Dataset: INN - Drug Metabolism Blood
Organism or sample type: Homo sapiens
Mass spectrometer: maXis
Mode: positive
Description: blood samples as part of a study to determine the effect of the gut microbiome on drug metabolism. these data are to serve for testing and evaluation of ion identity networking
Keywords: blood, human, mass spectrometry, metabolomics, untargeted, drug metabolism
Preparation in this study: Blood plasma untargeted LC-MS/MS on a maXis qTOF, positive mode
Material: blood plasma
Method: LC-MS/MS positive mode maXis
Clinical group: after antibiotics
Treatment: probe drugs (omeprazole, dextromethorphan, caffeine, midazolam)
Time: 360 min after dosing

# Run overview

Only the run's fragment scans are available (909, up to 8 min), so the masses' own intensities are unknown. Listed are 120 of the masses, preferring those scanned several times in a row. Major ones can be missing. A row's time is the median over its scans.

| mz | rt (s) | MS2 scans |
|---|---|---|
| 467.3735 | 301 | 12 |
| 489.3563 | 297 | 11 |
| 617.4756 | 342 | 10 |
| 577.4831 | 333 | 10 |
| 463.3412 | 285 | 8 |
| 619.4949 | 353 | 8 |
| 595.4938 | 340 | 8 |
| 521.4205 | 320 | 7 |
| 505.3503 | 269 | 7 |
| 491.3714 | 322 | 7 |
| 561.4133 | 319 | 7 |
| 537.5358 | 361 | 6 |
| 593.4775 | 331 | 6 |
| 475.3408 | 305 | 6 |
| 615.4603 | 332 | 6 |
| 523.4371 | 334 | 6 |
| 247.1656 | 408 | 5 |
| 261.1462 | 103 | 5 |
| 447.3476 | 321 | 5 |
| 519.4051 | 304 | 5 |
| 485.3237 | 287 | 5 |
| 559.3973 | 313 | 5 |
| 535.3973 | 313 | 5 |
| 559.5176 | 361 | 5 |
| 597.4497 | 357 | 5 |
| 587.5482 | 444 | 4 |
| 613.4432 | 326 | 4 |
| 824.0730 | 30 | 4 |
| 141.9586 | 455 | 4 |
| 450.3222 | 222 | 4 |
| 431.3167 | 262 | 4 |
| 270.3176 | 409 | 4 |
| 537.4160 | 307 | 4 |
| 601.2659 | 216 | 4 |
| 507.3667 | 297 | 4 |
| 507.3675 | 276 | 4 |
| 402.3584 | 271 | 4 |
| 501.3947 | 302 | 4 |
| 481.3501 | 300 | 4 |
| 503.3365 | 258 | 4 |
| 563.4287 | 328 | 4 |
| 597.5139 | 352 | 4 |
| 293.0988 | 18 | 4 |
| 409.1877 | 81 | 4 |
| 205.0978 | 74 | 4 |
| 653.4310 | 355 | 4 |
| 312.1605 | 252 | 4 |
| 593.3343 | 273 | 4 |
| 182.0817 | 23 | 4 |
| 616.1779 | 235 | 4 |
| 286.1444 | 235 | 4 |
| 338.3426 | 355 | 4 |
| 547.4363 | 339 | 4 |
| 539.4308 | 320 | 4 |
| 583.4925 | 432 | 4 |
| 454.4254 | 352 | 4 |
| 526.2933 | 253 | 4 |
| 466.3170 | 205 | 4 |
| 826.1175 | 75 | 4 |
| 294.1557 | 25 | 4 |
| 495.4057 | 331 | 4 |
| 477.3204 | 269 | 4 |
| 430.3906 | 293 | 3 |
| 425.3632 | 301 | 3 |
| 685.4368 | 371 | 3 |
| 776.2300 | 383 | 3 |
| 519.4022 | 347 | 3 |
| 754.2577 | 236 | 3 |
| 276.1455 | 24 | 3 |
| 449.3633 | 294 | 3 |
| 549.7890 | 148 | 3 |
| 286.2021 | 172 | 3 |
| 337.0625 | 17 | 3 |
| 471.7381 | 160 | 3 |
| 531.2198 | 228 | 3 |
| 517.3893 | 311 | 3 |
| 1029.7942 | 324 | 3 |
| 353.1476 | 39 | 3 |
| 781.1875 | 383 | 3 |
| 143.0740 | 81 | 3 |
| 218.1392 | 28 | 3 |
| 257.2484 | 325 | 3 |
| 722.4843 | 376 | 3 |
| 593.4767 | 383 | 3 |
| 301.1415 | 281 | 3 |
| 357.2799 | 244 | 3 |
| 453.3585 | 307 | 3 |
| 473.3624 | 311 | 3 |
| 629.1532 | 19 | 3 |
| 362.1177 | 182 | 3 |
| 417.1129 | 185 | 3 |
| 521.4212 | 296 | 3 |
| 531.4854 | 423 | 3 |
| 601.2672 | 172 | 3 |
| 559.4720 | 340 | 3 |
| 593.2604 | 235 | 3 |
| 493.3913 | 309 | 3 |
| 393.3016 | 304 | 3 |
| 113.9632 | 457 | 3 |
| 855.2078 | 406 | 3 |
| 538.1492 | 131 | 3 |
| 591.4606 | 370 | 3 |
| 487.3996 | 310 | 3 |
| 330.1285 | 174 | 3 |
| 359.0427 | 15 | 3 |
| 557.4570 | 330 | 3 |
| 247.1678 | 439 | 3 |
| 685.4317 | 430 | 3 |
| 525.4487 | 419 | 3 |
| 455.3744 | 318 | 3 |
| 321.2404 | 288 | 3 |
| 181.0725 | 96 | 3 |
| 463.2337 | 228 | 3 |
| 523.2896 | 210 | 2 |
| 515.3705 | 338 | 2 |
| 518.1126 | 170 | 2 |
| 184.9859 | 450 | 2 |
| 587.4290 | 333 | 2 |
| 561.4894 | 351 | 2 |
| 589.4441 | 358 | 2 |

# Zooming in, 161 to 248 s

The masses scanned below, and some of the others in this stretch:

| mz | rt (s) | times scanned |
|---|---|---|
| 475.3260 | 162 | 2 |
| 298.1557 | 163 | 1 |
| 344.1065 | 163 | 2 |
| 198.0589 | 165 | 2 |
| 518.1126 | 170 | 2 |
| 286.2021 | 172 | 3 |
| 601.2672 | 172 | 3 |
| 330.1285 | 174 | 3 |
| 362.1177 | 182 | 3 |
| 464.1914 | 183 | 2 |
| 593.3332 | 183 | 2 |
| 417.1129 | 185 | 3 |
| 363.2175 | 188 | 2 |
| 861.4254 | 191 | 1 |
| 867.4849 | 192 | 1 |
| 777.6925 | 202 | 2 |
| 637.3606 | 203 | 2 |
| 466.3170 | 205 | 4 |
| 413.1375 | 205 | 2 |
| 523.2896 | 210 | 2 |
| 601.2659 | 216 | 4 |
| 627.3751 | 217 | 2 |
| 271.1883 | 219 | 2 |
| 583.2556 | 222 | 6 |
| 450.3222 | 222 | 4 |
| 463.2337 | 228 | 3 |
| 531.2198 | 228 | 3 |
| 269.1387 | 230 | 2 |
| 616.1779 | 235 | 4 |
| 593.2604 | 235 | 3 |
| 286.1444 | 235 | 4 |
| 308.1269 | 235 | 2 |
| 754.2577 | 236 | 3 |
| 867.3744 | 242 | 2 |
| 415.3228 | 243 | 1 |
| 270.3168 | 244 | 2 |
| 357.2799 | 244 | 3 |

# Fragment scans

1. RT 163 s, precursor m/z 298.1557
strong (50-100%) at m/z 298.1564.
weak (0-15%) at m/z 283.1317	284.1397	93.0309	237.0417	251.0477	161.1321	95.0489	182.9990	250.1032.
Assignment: Likely formula C17H19N3O2 ([M+H]+, ion C17H20N3O2+). Estimated probability 0.71.
Assigned peaks:
- 95.0489: C6H7O+
- 161.1321: C12H17+
- 283.1317: C16H17N3O2+•
- 284.1397: C16H18N3O2+ loss of CH2
- 298.1564: C17H20N3O2+ (precursor)

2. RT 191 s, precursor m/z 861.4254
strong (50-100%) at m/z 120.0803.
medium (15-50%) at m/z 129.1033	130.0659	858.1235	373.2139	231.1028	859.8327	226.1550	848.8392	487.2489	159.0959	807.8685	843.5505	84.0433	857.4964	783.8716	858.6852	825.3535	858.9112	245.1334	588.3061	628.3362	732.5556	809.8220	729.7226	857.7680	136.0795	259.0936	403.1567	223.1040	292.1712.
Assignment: Low-mass fragments fit 130.0659 C9H8N+, 120.0803 C8H10N+. Commonly read as 130.0659 (indole methylene), 120.0803 (phenylalanine immonium), though other structures fit.

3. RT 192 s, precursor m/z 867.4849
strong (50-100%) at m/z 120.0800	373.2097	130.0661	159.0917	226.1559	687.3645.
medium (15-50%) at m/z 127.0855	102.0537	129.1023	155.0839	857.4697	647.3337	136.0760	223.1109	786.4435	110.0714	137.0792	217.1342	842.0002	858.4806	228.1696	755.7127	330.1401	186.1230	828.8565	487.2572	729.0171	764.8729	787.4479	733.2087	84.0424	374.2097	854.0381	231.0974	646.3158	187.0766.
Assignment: Low-mass fragments fit 159.0917 C10H11N2+, 136.0760 C8H10NO+, 129.1023 C6H13N2O+, 120.0800 C8H10N+. Commonly read as 159.0917 (tryptophan immonium), 136.0760 (tyrosine immonium), 120.0800 (phenylalanine immonium), though other structures fit.

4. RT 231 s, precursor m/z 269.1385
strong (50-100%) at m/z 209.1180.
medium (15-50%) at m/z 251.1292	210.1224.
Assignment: Tentatively CCCCCc1oc(CCC(=O)O)c(C(=O)O)c1C (C14H20O5, [M+H]+). Estimated probability 0.64.
Chance of each structure for C14H20O5 [M+H]+:
- CCCCCc1oc(CCC(=O)O)c(C(=O)O)c1C (0.64)
- something else (0.36)
Assigned peaks:
- 209.1180: C12H17O3+ loss of C2H4O2
- 251.1292: C14H19O4+ loss of H2O

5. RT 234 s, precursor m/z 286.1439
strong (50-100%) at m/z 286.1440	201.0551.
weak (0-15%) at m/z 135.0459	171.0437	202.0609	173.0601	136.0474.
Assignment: Ion formula C17H20NO3+; adduct and structure open. A better scan would help confirm this. Estimated probability 0.92.
Assigned peaks:
- 171.0437: C11H7O2+
- 173.0601: C11H9O2+
- 201.0551: C12H9O3+ loss of C5H11N
- 286.1440: C17H20NO3+ (precursor)

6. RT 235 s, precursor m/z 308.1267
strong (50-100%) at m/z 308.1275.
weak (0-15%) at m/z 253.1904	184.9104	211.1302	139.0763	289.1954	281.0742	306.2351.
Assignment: Ion formula C17H19NNaO3+; adduct and structure open. This ion alone may not settle the call.

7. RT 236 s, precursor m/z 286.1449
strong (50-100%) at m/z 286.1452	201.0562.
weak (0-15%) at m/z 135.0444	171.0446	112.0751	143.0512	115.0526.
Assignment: Ion formula C17H20NO3+; adduct and structure open. A better scan would help confirm this.

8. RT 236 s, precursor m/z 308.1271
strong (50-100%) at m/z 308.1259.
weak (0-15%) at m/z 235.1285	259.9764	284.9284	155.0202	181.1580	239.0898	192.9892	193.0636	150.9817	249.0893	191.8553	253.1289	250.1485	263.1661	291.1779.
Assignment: Ion formula C17H19NNaO3+; adduct and structure open. This ion alone may not settle the call.

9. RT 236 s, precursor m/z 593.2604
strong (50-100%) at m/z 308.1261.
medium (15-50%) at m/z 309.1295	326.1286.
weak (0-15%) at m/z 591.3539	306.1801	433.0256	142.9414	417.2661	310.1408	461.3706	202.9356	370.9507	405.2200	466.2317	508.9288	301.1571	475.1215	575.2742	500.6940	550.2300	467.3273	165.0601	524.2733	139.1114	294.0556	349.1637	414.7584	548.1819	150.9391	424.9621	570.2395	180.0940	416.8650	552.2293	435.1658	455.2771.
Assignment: Ion formula C34H38N2NaO6+; adduct and structure open. A better scan would help confirm this. Estimated probability 0.93.
Assigned peaks:
- 139.1114: C9H15O+
- 308.1261: C17H19NNaO3+
- 310.1408: C17H21NNaO3+

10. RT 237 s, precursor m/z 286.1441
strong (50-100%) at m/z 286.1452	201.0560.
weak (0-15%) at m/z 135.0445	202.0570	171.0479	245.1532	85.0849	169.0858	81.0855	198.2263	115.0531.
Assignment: Ion formula C17H20NO3+; adduct and structure open. A better scan would help confirm this.

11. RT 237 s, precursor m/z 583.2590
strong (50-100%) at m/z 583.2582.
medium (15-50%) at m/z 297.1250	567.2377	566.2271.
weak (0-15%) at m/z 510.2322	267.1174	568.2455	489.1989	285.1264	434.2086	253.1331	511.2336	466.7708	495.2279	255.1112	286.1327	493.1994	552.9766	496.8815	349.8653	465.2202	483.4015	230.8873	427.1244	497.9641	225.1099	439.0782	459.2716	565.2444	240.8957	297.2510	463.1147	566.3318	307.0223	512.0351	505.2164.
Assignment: Best ion formula, uncertain: C33H35N4O6+. A better scan would help confirm this.

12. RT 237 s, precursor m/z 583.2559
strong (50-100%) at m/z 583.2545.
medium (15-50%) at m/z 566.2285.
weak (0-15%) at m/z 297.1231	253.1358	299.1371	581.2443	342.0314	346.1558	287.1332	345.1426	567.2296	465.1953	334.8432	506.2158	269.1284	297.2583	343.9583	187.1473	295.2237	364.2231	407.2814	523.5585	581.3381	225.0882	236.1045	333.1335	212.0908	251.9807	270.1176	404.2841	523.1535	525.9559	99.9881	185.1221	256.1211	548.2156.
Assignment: Best ion formula, uncertain: C33H35N4O6+. A better scan would help confirm this. Estimated probability 0.79.
Assigned peaks:
- 187.1473: C14H19+
- 212.0908: C10H14NO4+
- 225.0882: C10H13N2O4+
- 256.1211: C15H16N2O2+•
- 269.1284: C16H17N2O2+
- 297.1231: C17H17N2O3+
- 299.1371: C14H21NO6+•
- 345.1426: C18H21N2O5+
- 346.1558: C21H20N3O2+
- 465.1953: C30H27NO4+•
- 506.2158: C27H30N4O6+•
- 548.2156: C33H30N3O5+ loss of H2O + NH3
- 566.2285: C33H32N3O6+ loss of NH3
- 583.2545: C33H35N4O6+ (precursor)

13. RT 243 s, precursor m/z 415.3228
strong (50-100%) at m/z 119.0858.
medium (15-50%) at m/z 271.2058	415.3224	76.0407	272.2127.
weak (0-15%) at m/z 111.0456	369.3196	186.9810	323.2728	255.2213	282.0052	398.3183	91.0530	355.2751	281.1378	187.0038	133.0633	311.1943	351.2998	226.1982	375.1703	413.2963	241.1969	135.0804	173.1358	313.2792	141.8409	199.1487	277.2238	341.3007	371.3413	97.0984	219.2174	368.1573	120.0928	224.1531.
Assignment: Best ion formula, uncertain: C27H43O3+. Estimated probability 0.86.
Assigned peaks:
- 119.0858: C9H11+
- 135.0804: C9H11O+
- 199.1487: C15H19+
- 271.2058: C19H27O+
- 272.2127: C19H28O+•
- 323.2728: C24H35+ loss of C3H8O3
- 415.3224: C27H43O3+ (precursor)

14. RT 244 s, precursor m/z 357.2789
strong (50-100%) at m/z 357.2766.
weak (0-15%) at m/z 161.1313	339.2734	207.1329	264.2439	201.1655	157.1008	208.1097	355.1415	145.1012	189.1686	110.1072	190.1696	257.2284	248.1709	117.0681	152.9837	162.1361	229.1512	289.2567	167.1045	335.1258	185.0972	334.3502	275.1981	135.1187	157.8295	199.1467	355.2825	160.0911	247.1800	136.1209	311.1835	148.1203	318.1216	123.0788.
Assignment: Best ion formula, uncertain: C24H37O2+.

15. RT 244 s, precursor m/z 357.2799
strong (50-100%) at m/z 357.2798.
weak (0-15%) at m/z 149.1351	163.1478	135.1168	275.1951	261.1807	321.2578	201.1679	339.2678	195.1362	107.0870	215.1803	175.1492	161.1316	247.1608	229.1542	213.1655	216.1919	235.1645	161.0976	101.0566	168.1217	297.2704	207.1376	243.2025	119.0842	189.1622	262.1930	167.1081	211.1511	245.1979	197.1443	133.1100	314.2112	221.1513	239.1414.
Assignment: Ion formula C24H37O2+; adduct and structure open.

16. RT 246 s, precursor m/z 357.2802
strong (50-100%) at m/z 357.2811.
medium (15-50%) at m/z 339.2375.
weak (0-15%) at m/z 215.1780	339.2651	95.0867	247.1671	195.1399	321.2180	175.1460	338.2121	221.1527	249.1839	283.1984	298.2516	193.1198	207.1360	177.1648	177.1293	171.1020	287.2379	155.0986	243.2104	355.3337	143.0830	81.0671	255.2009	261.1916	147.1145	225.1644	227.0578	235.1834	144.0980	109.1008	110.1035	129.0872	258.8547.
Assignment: Best ion formula, uncertain: C24H37O2+.

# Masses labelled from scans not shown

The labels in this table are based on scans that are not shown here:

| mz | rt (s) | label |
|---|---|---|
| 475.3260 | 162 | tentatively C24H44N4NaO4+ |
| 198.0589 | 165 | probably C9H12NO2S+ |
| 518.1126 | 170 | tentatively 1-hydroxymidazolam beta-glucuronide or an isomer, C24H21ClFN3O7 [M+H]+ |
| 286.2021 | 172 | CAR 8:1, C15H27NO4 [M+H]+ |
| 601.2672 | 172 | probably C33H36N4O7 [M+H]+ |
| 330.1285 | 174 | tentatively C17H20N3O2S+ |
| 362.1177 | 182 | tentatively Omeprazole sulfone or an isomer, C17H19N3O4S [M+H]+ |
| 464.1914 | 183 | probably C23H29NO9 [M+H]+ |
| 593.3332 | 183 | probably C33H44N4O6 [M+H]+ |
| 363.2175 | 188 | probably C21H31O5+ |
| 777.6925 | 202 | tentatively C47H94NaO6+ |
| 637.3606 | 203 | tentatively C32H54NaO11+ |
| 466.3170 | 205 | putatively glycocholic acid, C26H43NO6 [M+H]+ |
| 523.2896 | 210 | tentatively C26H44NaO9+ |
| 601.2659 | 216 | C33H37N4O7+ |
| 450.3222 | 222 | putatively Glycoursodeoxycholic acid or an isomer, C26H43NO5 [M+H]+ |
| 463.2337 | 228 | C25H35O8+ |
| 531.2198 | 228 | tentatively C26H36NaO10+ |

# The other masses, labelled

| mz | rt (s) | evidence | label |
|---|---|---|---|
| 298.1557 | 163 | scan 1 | probably C17H19N3O2 [M+H]+ |
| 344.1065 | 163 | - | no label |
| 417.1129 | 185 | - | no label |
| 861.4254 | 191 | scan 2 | no label |
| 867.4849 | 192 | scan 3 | no label |
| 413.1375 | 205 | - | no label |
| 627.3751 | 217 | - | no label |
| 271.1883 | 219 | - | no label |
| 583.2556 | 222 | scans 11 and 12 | tentatively C33H35N4O6+ |
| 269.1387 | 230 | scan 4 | tentatively CCCCCc1oc(CCC(=O)O)c(C(=O)O)c1C, C14H20O5 [M+H]+ |
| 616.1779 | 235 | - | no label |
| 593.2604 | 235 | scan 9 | probably C34H38N2NaO6+ |
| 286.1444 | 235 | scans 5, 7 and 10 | probably C17H20NO3+ |
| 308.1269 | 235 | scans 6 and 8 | probably C17H19NNaO3+ |
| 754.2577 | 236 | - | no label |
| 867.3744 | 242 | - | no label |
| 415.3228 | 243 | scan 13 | tentatively C27H43O3+ |
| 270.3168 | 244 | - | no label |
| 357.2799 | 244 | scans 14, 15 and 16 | tentatively C24H37O2+ |